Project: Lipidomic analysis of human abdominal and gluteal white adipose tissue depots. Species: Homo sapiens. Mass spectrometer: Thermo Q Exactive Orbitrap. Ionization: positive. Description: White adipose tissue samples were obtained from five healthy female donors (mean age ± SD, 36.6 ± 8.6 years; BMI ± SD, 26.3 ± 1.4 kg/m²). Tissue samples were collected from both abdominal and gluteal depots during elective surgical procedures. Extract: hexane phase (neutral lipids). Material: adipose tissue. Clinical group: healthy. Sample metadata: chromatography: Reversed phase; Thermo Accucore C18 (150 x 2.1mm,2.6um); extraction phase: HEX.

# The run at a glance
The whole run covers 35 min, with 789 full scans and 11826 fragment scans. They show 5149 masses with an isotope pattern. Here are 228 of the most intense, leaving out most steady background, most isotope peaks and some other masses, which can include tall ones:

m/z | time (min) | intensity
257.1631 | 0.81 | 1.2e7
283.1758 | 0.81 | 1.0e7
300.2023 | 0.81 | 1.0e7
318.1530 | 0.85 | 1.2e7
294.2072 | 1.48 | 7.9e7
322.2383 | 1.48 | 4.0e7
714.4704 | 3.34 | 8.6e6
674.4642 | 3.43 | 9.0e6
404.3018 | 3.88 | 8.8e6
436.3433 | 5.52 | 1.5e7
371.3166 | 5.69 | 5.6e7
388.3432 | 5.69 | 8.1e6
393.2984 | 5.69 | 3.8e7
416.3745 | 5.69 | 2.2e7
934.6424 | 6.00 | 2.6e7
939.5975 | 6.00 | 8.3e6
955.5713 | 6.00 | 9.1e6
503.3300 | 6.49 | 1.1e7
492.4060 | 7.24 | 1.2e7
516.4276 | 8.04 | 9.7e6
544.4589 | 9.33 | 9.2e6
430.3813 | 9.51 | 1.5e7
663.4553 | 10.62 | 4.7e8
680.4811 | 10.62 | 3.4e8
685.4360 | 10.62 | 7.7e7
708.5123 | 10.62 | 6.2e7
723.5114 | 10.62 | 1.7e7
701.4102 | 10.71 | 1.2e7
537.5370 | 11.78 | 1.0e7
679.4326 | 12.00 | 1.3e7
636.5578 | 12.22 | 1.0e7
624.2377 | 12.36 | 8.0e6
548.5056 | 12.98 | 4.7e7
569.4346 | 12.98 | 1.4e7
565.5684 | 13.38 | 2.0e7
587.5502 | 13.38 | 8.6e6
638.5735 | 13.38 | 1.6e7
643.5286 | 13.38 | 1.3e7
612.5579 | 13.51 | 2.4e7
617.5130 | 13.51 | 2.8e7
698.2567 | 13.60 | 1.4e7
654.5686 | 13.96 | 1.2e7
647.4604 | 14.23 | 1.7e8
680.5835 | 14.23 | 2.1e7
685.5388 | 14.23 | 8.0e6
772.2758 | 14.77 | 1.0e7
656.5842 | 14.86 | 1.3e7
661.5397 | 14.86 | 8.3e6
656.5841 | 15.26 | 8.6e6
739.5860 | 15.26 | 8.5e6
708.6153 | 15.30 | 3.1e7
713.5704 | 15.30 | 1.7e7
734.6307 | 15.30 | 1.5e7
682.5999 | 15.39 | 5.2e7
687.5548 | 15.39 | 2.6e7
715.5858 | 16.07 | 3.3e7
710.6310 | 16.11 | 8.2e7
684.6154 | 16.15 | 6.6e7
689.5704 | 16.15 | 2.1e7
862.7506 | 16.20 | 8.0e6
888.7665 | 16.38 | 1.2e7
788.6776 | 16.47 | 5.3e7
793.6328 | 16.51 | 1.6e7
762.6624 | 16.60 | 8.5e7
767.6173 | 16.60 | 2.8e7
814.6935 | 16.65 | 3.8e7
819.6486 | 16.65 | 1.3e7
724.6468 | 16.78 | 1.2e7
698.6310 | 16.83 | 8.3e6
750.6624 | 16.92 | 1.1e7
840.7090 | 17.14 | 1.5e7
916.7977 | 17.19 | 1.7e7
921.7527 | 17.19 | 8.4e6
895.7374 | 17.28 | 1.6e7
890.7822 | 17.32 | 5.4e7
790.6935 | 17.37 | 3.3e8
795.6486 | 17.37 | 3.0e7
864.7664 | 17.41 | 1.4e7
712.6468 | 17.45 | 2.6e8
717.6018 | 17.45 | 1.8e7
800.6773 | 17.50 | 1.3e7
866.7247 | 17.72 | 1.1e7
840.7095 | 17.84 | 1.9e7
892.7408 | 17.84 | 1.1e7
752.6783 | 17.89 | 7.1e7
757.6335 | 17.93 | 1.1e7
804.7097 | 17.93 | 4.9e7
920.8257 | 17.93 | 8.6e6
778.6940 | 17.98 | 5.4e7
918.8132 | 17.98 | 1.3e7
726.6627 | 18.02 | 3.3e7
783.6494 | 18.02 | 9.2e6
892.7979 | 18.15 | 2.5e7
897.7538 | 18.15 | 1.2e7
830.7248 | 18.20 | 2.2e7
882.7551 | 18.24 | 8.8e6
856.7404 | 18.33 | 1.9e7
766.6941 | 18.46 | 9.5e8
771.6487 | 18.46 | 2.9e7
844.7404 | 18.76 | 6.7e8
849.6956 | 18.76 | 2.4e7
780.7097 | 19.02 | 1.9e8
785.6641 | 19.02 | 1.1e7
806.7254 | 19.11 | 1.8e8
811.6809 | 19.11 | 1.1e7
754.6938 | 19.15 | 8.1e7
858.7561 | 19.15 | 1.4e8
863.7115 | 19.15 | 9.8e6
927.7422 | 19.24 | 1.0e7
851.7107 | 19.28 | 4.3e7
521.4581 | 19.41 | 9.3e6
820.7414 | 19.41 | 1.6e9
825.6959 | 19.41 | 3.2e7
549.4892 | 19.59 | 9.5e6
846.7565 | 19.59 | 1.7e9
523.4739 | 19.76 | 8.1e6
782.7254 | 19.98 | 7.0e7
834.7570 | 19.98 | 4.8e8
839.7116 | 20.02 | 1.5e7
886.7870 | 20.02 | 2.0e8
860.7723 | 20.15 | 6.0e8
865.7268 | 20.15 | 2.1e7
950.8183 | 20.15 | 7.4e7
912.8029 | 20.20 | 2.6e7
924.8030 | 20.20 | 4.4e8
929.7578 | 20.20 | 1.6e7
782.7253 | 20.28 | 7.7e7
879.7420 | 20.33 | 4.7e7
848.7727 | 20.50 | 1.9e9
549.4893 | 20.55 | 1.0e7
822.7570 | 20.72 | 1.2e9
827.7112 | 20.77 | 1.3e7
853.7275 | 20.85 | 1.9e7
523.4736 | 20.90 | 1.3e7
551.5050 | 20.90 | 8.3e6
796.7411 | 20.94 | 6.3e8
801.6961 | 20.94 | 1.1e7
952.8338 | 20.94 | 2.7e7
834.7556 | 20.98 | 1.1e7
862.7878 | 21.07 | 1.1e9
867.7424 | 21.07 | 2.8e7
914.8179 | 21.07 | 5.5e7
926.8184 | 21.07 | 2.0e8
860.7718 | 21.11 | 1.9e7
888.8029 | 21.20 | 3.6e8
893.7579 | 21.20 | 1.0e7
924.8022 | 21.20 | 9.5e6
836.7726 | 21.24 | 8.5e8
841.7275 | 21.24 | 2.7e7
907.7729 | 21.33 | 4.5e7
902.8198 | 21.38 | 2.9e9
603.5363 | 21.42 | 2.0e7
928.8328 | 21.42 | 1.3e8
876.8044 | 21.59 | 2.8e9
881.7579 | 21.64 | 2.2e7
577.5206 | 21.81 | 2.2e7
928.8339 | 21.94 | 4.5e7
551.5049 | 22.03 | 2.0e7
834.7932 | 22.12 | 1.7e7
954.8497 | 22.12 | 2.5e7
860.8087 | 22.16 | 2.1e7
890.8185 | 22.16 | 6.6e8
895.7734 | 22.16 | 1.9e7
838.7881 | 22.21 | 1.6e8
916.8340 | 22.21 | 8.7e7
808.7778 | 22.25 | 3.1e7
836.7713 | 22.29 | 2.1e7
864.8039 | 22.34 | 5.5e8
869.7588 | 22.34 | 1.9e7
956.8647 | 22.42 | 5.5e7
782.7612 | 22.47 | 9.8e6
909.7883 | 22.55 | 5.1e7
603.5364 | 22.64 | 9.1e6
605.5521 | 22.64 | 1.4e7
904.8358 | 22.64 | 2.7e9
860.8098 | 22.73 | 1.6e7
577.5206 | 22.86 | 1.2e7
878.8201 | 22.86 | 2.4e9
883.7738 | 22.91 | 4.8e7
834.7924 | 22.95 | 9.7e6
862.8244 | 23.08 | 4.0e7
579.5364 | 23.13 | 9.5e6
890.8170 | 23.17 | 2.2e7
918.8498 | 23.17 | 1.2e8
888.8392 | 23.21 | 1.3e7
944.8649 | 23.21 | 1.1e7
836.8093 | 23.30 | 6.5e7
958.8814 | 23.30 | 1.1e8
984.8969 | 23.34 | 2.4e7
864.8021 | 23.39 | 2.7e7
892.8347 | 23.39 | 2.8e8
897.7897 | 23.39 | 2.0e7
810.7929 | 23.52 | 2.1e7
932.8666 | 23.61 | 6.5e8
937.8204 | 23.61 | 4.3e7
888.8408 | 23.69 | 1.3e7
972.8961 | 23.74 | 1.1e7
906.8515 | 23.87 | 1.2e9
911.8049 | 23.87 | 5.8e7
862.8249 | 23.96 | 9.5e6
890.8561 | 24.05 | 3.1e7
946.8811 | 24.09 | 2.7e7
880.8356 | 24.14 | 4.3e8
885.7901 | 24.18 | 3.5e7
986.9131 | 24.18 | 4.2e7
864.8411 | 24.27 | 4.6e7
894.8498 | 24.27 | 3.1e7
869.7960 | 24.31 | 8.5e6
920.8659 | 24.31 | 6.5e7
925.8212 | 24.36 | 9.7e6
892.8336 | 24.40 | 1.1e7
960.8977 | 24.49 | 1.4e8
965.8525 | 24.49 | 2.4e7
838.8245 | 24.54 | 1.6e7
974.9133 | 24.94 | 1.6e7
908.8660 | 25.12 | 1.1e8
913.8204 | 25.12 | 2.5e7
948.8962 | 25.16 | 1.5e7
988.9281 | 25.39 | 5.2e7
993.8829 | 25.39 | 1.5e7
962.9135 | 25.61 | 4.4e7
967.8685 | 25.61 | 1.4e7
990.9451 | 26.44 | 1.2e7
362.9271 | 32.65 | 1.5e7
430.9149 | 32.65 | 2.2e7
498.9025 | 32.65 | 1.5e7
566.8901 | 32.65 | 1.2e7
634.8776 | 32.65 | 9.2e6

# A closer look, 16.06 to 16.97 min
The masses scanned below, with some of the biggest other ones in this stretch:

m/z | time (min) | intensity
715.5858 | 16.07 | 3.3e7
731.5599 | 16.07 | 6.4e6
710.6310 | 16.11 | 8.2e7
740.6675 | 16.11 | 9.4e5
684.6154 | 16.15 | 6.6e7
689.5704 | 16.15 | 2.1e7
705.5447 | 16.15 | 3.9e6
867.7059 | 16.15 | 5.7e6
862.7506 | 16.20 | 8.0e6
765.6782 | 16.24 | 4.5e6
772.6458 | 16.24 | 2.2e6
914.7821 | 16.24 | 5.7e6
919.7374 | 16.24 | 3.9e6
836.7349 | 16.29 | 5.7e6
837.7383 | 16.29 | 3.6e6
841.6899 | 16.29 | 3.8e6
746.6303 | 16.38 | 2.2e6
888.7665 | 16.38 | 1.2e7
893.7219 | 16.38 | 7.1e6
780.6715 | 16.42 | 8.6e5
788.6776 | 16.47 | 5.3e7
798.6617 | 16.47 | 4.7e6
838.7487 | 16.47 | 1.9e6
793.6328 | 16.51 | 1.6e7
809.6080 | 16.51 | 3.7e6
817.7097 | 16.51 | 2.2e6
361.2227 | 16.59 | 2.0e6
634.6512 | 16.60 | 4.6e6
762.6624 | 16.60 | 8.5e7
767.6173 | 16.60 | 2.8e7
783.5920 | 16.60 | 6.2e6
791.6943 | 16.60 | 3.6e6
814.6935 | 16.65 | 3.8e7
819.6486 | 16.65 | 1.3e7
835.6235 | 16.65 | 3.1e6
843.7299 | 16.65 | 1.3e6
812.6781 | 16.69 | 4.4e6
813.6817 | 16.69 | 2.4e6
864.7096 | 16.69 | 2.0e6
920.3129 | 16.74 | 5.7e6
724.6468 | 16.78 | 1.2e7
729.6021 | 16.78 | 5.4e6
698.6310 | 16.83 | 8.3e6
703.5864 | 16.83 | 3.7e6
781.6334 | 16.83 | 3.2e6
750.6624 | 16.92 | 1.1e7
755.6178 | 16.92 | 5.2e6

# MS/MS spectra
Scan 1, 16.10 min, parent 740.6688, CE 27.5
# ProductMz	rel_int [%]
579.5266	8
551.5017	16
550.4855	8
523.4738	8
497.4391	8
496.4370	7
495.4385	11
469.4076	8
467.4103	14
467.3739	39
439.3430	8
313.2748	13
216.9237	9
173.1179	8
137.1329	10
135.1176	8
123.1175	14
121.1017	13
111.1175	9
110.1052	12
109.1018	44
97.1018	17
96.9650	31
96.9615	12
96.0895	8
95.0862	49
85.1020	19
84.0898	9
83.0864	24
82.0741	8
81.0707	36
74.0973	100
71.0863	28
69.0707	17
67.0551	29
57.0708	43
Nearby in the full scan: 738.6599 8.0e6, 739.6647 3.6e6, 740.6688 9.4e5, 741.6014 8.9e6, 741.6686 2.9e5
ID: Fragments with one fitting formula: 173.1179 C9H17O3+, 111.1175 C8H15+, 109.1018 C8H13+, 97.1018 C7H13+, 95.0862 C7H11+, 85.1020 C6H13+, 83.0864 C6H11+, 81.0707 C6H9+, 74.0973 C4H12N+, 71.0863 C5H11+, 69.0707 C5H9+, 67.0551 C5H7+. Tentative formulas, best first: C47H86N3O3+, score 0.41.

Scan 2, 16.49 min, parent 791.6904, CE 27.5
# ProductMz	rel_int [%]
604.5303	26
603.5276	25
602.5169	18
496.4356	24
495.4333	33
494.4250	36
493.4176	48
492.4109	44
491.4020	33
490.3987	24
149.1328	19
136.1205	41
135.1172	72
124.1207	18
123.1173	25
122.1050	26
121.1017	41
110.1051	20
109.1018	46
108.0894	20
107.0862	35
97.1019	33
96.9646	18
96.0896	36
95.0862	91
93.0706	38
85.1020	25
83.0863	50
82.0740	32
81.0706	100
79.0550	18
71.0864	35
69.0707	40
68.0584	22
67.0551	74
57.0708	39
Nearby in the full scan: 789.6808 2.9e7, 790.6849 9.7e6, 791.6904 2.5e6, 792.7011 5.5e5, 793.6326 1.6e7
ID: Best ion formula, uncertain: C48H91N2O6+. Another ion of the same compound would help confirm this.
Peaks:
  57.0708 C4H9+
  67.0551 C5H7+
  69.0707 C5H9+
  71.0864 C5H11+
  79.0550 C6H7+
  81.0706 C6H9+
  83.0863 C6H11+
  85.1020 C6H13+
  93.0706 C7H9+
  95.0862 C7H11+
  97.1019 C7H13+
  107.0862 C8H11+
  109.1018 C8H13+
  602.5169 C38H68NO4+

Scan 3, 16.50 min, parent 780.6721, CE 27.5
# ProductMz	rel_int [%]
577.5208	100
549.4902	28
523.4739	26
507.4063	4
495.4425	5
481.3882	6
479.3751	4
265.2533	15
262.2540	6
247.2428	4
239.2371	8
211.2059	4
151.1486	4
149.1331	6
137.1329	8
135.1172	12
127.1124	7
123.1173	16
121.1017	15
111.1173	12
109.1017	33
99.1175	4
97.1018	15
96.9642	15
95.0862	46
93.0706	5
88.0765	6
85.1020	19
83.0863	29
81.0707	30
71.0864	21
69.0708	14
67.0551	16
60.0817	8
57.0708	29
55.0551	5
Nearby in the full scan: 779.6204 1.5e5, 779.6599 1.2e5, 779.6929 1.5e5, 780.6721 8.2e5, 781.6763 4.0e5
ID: Best ion formula, uncertain: C47H90NO7+. Another ion of the same compound would help confirm this.
Peaks:
  55.0551 C4H7+
  57.0708 C4H9+
  60.0817 C3H10N+
  67.0551 C5H7+
  69.0708 C5H9+
  71.0864 C5H11+
  81.0707 C6H9+
  83.0863 C6H11+
  85.1020 C6H13+
  88.0765 C4H10NO+
  93.0706 C7H9+
  95.0862 C7H11+
  97.1018 C7H13+
  109.1017 C8H13+
  111.1173 C8H15+
  127.1124 C8H15O+
  262.2540 C18H32N+
  265.2533 C18H33O+
  495.4425 C31H59O4+
  523.4739 C33H63O4+
  549.4902 C35H65O4+
  577.5208 C37H69O4+

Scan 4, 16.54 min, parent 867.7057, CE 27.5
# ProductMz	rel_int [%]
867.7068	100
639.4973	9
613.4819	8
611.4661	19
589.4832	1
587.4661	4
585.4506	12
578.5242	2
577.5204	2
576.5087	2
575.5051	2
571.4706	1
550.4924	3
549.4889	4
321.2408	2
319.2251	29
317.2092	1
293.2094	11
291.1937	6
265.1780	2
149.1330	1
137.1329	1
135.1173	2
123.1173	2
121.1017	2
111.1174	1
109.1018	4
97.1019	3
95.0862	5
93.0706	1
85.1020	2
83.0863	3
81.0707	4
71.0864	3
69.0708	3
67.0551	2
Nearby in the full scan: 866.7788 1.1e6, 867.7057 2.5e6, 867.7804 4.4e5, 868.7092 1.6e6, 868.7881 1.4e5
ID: Composition C53H96NaO7+; not identified further.
Peaks:
  67.0551 C5H7+
  69.0708 C5H9+
  71.0864 C5H11+
  81.0707 C6H9+
  83.0863 C6H11+
  85.1020 C6H13+
  95.0862 C7H11+
  97.1019 C7H13+
  109.1018 C8H13+
  111.1174 C8H15+
  265.1780 C14H26NaO3+
  291.1937 C16H28NaO3+
  293.2094 C16H30NaO3+
  321.2408 C18H34NaO3+
  549.4889 C33H66NaO4+
  585.4506 C35H62NaO5+
  587.4661 C35H64NaO5+
  611.4661 C37H64NaO5+
  613.4819 C37H66NaO5+
  867.7068 precursor

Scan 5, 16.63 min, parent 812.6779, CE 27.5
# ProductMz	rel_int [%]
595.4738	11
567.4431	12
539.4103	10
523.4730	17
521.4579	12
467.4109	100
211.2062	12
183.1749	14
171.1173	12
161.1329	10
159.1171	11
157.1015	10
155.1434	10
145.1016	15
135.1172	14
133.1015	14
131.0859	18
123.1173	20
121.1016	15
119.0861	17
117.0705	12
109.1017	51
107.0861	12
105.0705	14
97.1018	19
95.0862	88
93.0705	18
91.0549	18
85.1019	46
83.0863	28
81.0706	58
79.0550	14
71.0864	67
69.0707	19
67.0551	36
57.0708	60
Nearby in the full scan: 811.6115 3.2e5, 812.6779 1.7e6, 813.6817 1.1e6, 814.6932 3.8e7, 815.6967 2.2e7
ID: Best ion formula, uncertain: C51H90NO6+.
Peaks:
  57.0708 C4H9+
  67.0551 C5H7+
  69.0707 C5H9+
  71.0864 C5H11+
  79.0550 C6H7+
  81.0706 C6H9+
  83.0863 C6H11+
  85.1019 C6H13+
  91.0549 C7H7+
  93.0705 C7H9+
  95.0862 C7H11+
  97.1018 C7H13+
  105.0705 C8H9+
  107.0861 C8H11+
  109.1017 C8H13+
  117.0705 C9H9+
  119.0861 C9H11+
  131.0859 C10H11+
  133.1015 C10H13+
  145.1016 C11H13+
  155.1434 C10H19O+
  157.1015 C12H13+
  159.1171 C12H15+
  161.1329 C12H17+
  171.1173 C13H15+
  183.1749 C12H23O+
  211.2062 C14H27O+
  467.4109 C29H55O4+
  521.4579 C33H61O4+
  567.4431 C37H59O4+
  595.4738 C39H63O4+

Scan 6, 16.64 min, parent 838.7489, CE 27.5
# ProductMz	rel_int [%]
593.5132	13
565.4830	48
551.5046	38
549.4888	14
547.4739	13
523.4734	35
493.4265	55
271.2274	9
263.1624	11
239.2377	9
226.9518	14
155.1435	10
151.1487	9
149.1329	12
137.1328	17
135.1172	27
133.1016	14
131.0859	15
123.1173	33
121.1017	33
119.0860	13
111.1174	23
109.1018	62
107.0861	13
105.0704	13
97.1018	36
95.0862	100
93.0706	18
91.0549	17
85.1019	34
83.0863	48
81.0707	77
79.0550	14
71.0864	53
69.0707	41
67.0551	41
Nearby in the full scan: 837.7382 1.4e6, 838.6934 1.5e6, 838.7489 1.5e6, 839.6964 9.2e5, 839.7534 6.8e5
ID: Best ion formula, uncertain: C51H100NO7+. The spectrum may be mixed.
Peaks:
  67.0551 C5H7+
  69.0707 C5H9+
  71.0864 C5H11+
  79.0550 C6H7+
  81.0707 C6H9+
  83.0863 C6H11+
  85.1019 C6H13+
  91.0549 C7H7+
  93.0706 C7H9+
  95.0862 C7H11+
  97.1018 C7H13+
  105.0704 C8H9+
  107.0861 C8H11+
  109.1018 C8H13+
  111.1174 C8H15+
  119.0860 C9H11+
  131.0859 C10H11+
  133.1016 C10H13+
  151.1487 C11H19+
  155.1435 C10H19O+
  239.2377 C16H31O+
  271.2274 C16H31O3+
  493.4265 C31H57O4+
  523.4734 C33H63O4+

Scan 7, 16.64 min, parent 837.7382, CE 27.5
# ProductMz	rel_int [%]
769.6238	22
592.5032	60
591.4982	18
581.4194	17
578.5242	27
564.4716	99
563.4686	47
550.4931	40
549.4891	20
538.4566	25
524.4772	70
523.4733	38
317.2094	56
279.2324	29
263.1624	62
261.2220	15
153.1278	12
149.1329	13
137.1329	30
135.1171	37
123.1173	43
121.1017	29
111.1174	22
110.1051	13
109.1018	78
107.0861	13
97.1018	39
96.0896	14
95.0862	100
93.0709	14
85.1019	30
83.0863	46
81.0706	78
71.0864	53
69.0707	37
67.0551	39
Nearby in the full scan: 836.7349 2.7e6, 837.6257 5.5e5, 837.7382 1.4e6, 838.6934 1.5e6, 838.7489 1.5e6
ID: Best ion formula, uncertain: C51H98NO7+.

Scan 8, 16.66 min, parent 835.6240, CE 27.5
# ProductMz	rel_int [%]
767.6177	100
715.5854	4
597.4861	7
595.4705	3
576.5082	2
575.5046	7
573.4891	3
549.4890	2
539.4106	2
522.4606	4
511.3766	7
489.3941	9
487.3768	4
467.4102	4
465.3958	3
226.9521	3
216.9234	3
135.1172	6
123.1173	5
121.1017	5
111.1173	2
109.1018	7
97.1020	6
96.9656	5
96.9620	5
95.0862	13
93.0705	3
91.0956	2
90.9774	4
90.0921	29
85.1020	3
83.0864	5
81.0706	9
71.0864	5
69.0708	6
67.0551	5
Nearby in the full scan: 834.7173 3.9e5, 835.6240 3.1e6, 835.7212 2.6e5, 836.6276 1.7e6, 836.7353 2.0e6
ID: Composition C51H88KO6+; not identified further. Another ion of the same compound would help confirm this.

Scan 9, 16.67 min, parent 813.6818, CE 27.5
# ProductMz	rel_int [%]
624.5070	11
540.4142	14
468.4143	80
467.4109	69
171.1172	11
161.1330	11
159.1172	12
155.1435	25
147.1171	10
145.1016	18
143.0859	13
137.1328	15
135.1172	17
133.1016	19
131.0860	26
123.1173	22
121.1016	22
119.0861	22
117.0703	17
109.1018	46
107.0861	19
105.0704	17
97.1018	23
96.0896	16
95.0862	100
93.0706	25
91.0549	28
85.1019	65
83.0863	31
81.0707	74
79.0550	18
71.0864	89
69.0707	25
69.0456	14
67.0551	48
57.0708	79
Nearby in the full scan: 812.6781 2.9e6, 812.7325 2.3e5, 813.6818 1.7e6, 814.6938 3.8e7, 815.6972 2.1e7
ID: Best ion formula, uncertain: C51H90NO6+.

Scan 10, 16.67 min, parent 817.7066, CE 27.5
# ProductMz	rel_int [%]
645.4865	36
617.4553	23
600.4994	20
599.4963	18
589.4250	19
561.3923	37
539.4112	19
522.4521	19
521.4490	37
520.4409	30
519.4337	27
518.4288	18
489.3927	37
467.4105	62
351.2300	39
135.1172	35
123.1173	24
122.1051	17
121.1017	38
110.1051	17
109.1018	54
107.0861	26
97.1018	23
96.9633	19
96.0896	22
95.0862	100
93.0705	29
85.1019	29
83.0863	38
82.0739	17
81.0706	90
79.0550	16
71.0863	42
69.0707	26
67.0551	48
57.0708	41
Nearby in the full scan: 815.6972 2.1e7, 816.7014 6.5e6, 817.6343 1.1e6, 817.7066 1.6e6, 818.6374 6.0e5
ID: Fragments with one fitting formula: 109.1018 C8H13+, 107.0861 C8H11+, 97.1018 C7H13+, 95.0862 C7H11+, 93.0705 C7H9+, 85.1019 C6H13+, 83.0863 C6H11+, 81.0706 C6H9+, 79.0550 C6H7+, 71.0863 C5H11+, 69.0707 C5H9+, 67.0551 C5H7+.

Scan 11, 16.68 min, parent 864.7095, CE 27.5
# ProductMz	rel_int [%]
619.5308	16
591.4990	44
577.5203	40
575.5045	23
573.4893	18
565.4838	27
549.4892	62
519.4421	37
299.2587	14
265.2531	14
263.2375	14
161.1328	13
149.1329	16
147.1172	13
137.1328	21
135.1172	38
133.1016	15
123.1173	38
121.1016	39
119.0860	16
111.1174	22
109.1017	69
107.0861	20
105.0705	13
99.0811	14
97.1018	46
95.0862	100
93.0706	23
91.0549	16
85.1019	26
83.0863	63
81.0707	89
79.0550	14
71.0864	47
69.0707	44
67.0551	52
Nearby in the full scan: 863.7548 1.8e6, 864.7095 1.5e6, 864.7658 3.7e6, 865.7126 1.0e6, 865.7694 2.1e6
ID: Best ion formula, uncertain: C55H94NO6+. The spectrum may be mixed.
Peaks:
  67.0551 C5H7+
  69.0707 C5H9+
  71.0864 C5H11+
  79.0550 C6H7+
  81.0707 C6H9+
  83.0863 C6H11+
  85.1019 C6H13+
  91.0549 C7H7+
  93.0706 C7H9+
  95.0862 C7H11+
  97.1018 C7H13+
  99.0811 C6H11O+
  105.0705 C8H9+
  107.0861 C8H11+
  109.1017 C8H13+
  111.1174 C8H15+
  119.0860 C9H11+
  133.1016 C10H13+
  147.1172 C11H15+
  161.1328 C12H17+
  263.2375 C18H31O+
  265.2531 C18H33O+
  519.4421 C33H59O4+
  549.4892 C35H65O4+
  573.4893 C37H65O4+

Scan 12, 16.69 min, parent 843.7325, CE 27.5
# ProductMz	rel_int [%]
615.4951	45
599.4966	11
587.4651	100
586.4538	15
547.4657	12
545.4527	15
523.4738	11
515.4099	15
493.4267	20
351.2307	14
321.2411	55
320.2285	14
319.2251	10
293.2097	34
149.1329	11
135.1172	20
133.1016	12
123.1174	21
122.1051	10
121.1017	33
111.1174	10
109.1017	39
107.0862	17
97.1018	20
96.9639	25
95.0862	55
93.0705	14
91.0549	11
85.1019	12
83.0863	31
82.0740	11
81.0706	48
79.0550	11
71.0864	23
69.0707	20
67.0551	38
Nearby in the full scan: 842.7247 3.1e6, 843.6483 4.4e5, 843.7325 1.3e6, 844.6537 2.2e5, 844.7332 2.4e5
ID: Fragments with one fitting formula: 133.1016 C10H13+, 111.1174 C8H15+, 109.1017 C8H13+, 107.0862 C8H11+, 97.1018 C7H13+, 95.0862 C7H11+, 93.0705 C7H9+, 91.0549 C7H7+, 85.1019 C6H13+, 83.0863 C6H11+, 81.0706 C6H9+, 79.0550 C6H7+, 71.0864 C5H11+, 69.0707 C5H9+, 67.0551 C5H7+.

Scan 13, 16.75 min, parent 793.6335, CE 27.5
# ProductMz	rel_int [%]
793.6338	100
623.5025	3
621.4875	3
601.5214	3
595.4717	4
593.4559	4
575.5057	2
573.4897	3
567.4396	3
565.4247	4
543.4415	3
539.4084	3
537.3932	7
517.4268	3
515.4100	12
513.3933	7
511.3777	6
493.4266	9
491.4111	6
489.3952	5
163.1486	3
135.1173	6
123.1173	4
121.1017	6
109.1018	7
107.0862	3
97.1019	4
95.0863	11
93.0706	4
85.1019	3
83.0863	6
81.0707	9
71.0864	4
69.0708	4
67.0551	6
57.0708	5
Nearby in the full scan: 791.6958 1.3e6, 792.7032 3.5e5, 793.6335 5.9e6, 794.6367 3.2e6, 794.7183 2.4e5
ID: Best ion formula, uncertain: C49H86NaO6+.
Peaks:
  57.0708 C4H9+
  67.0551 C5H7+
  69.0708 C5H9+
  71.0864 C5H11+
  81.0707 C6H9+
  83.0863 C6H11+
  85.1019 C6H13+
  93.0706 C7H9+
  95.0863 C7H11+
  97.1019 C7H13+
  107.0862 C8H11+
  109.1018 C8H13+
  163.1486 C12H19+
  511.3777 C31H52NaO4+
  513.3933 C31H54NaO4+
  515.4100 C31H56NaO4+
  537.3932 C33H54NaO4+
  539.4084 C33H56NaO4+
  543.4415 C33H60NaO4+
  565.4247 C35H58NaO4+
  593.4559 C37H62NaO4+
  595.4717 C37H64NaO4+
  621.4875 C39H66NaO4+
  623.5025 C39H68NaO4+
  793.6338 precursor

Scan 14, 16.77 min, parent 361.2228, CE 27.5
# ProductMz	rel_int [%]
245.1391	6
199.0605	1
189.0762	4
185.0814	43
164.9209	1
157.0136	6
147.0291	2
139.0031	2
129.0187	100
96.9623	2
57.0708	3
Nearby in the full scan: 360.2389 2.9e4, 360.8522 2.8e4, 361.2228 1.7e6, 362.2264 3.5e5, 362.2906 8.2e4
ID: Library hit: Tributyl citrate; C18H32O7; [M+H]+; CCCCOC(=O)CC(O)(CC(=O)OCCCC)C(=O)OCCCC. Isomers are not excluded.
Peaks:
  57.0708 C4H9+ (*CCCC)
  129.0187 C5H5O4+
  157.0136 C6H5O5+
  185.0814 C9H13O4+

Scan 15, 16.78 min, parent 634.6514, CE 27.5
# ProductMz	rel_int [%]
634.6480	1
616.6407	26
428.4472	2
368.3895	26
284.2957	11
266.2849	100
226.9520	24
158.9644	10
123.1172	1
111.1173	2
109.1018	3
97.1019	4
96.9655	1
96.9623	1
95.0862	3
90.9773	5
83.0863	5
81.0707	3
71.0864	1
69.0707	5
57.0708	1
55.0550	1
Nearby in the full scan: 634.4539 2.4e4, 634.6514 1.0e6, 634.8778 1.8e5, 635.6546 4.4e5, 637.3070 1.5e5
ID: Composition C42H84NO2+; not identified further.
Peaks:
  69.0707 C5H9+
  83.0863 C6H11+
  266.2849 C18H36N+
  284.2957 C18H38NO+
  616.6407 C42H82NO+
  634.6480 precursor

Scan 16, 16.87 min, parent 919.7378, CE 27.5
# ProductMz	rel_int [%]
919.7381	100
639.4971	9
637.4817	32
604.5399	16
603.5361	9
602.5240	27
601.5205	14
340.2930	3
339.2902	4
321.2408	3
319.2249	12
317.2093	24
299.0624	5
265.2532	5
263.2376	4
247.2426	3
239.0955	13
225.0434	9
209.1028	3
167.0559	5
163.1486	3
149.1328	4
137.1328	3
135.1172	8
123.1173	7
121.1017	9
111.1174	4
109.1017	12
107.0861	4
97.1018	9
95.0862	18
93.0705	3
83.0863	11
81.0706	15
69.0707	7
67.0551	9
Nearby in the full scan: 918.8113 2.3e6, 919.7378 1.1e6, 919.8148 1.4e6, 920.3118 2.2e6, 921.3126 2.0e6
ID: Best ion formula, uncertain: C57H100NaO7+. The spectrum may be mixed.
Peaks:
  67.0551 C5H7+
  69.0707 C5H9+
  81.0706 C6H9+
  83.0863 C6H11+
  93.0705 C7H9+
  95.0862 C7H11+
  97.1018 C7H13+
  107.0861 C8H11+
  109.1017 C8H13+
  111.1174 C8H15+
  163.1486 C12H19+
  167.0559 C5H11O6+
  209.1028 C8H17O6+
  247.2426 C18H31+
  263.2376 C18H31O+
  265.2532 C18H33O+
  321.2408 C18H34NaO3+
  339.2902 C21H39O3+
  603.5361 C37H72NaO4+
  919.7381 precursor

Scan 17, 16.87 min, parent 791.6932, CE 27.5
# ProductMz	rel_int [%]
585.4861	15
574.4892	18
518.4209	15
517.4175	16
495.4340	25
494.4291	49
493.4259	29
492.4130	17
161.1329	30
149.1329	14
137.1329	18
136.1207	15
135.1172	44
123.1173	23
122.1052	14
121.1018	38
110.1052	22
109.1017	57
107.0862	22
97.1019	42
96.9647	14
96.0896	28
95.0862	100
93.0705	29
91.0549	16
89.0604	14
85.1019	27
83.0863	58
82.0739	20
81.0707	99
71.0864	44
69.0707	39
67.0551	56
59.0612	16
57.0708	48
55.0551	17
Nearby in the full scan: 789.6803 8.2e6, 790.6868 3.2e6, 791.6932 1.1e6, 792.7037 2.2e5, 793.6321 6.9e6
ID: Fragments with one fitting formula: 161.1329 C12H17+, 109.1017 C8H13+, 107.0862 C8H11+, 97.1019 C7H13+, 95.0862 C7H11+, 93.0705 C7H9+, 91.0549 C7H7+, 89.0604 C4H9O2+, 85.1019 C6H13+, 83.0863 C6H11+, 81.0707 C6H9+, 71.0864 C5H11+, 69.0707 C5H9+, 67.0551 C5H7+. Possible markers: 91.0549 (benzyl or tropylium).

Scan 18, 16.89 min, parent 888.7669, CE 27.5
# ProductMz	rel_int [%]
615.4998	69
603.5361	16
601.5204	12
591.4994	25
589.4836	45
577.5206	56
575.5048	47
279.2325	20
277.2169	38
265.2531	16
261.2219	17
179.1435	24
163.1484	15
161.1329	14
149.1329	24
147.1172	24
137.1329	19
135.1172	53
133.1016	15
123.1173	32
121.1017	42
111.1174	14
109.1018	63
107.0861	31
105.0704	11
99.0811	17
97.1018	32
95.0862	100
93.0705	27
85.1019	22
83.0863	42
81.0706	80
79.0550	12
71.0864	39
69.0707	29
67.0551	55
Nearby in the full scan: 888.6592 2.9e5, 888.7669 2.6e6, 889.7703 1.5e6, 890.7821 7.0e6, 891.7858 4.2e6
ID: Best ion formula, uncertain: C55H102NO7+.
Peaks:
  67.0551 C5H7+
  69.0707 C5H9+
  71.0864 C5H11+
  79.0550 C6H7+
  81.0706 C6H9+
  83.0863 C6H11+
  85.1019 C6H13+
  93.0705 C7H9+
  95.0862 C7H11+
  97.1018 C7H13+
  99.0811 C6H11O+
  105.0704 C8H9+
  107.0861 C8H11+
  109.1018 C8H13+
  111.1174 C8H15+
  133.1016 C10H13+
  147.1172 C11H15+
  161.1329 C12H17+
  163.1484 C12H19+
  179.1435 C12H19O+
  261.2219 C18H29O+
  277.2169 C18H29O2+
  279.2325 C18H31O2+
  575.5048 C37H67O4+
  577.5206 C37H69O4+
  601.5204 C39H69O4+
  615.4998 C39H67O5+

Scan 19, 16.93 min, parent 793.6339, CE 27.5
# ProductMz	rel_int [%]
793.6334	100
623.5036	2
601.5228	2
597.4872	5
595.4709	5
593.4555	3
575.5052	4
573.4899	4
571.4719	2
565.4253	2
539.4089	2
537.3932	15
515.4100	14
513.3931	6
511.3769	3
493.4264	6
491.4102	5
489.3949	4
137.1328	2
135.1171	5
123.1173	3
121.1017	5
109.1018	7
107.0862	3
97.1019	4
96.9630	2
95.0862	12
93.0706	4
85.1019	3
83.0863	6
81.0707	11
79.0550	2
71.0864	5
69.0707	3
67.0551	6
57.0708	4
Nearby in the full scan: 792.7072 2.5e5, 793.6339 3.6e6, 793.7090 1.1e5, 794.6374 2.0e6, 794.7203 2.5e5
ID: Ion C49H86NaO6+, likely [M+Na]+ of C49H86O6; structure open. This scan alone may not settle the call.
Peaks:
  57.0708 C4H9+
  67.0551 C5H7+
  69.0707 C5H9+
  71.0864 C5H11+
  79.0550 C6H7+
  81.0707 C6H9+
  83.0863 C6H11+
  85.1019 C6H13+
  93.0706 C7H9+
  95.0862 C7H11+
  97.1019 C7H13+
  107.0862 C8H11+
  109.1018 C8H13+
  489.3949 C29H54NaO4+
  491.4102 C29H56NaO4+
  513.3931 C31H54NaO4+
  515.4100 C31H56NaO4+
  537.3932 C33H54NaO4+
  539.4089 C33H56NaO4+
  565.4253 C35H58NaO4+
  571.4719 C35H64NaO4+
  593.4555 C37H62NaO4+
  597.4872 C37H66NaO4+
  601.5228 C39H69O4+
  623.5036 C39H68NaO4+
  793.6334 precursor

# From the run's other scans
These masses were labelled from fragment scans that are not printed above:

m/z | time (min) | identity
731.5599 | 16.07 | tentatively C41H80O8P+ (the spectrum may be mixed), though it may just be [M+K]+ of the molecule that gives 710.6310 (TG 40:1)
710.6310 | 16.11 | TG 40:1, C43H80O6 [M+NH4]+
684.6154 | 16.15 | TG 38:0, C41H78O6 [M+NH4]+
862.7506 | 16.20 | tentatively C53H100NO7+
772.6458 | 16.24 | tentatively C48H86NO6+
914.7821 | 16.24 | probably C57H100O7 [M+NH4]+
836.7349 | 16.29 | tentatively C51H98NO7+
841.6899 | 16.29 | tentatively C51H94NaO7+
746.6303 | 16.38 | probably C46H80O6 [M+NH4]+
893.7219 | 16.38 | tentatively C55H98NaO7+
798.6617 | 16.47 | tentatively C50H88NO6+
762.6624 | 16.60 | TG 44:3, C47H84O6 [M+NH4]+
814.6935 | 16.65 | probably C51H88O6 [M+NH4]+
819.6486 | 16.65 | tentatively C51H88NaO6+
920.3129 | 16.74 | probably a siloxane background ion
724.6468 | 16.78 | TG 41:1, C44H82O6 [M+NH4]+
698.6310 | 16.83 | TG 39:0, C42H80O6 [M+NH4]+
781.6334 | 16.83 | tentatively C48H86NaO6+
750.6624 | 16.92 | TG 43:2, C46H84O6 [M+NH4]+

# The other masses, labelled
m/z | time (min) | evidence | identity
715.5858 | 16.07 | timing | probably [M+Na]+ of the molecule that gives 710.6310 (TG 40:1)
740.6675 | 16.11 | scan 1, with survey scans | probably an isotope peak of 736.6464
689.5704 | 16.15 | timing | probably [M+Na]+ of the molecule that gives 684.6154 (TG 38:0)
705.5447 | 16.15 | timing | probably [M+K]+ of the molecule that gives 684.6154 (TG 38:0)
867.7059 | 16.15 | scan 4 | C53H96NaO7+
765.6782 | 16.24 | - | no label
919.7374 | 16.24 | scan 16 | tentatively C57H100NaO7+ (the spectrum may be mixed)
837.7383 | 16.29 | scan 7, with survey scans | probably an isotope peak of 836.7349
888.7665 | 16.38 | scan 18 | tentatively C55H102NO7+
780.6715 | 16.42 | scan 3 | tentatively C47H90NO7+
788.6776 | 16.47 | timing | probably [M+NH4]+ of the molecule that gives 793.6328 (C49H86O6)
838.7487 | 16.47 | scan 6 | tentatively C51H100NO7+ (the spectrum may be mixed)
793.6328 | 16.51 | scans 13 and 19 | probably C49H86O6 [M+Na]+
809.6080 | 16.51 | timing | probably [M+K]+ of the molecule that gives 793.6328 (C49H86O6)
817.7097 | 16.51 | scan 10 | no label
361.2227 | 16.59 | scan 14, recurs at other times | putatively Tributyl citrate, C18H32O7 [M+H]+, usually a lab contaminant (perhaps background, or a peak's tail)
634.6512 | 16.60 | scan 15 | C42H84NO2+
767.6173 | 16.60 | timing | probably [M+Na]+ of the molecule that gives 762.6624 (TG 44:3)
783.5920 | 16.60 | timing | probably [M+K]+ of the molecule that gives 762.6624 (TG 44:3)
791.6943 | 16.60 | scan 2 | tentatively C48H91N2O6+
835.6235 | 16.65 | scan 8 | probably C51H88KO6+
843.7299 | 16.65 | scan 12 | no label
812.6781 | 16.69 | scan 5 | tentatively C51H90NO6+
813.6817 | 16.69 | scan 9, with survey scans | probably an isotope peak of 812.6781
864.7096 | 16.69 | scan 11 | tentatively C55H94NO6+ (the spectrum may be mixed)
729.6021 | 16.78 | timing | probably [M+Na]+ of the molecule that gives 724.6468 (TG 41:1)
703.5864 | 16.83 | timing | probably [M+Na]+ of the molecule that gives 698.6310 (TG 39:0)
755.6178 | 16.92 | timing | probably [M+Na]+ of the molecule that gives 750.6624 (TG 43:2)

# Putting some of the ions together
- At 16.11 min, 2 masses probably come from one molecule, TG 40:1 (C43H80O6): 710.6310 [M+NH4]+ and 715.5858 [M+Na]+.
- At 16.15 min, 3 masses probably come from one molecule, TG 38:0 (C41H78O6): 684.6154 [M+NH4]+, 689.5704 [M+Na]+ and 705.5447 [M+K]+.
- At 16.51 min, 3 masses probably come from one molecule, C49H86O6: 793.6328 [M+Na]+, 788.6776 [M+NH4]+ and 809.6080 [M+K]+.
- At 16.60 min, 3 masses probably come from one molecule, TG 44:3 (C47H84O6): 762.6624 [M+NH4]+, 767.6173 [M+Na]+ and 783.5920 [M+K]+.
- At 16.78 min, 2 masses probably come from one molecule, TG 41:1 (C44H82O6): 724.6468 [M+NH4]+ and 729.6021 [M+Na]+.
- At 16.83 min, 2 masses probably come from one molecule, TG 39:0 (C42H80O6): 698.6310 [M+NH4]+ and 703.5864 [M+Na]+.
- At 16.92 min, 2 masses probably come from one molecule, TG 43:2 (C46H84O6): 750.6624 [M+NH4]+ and 755.6178 [M+Na]+.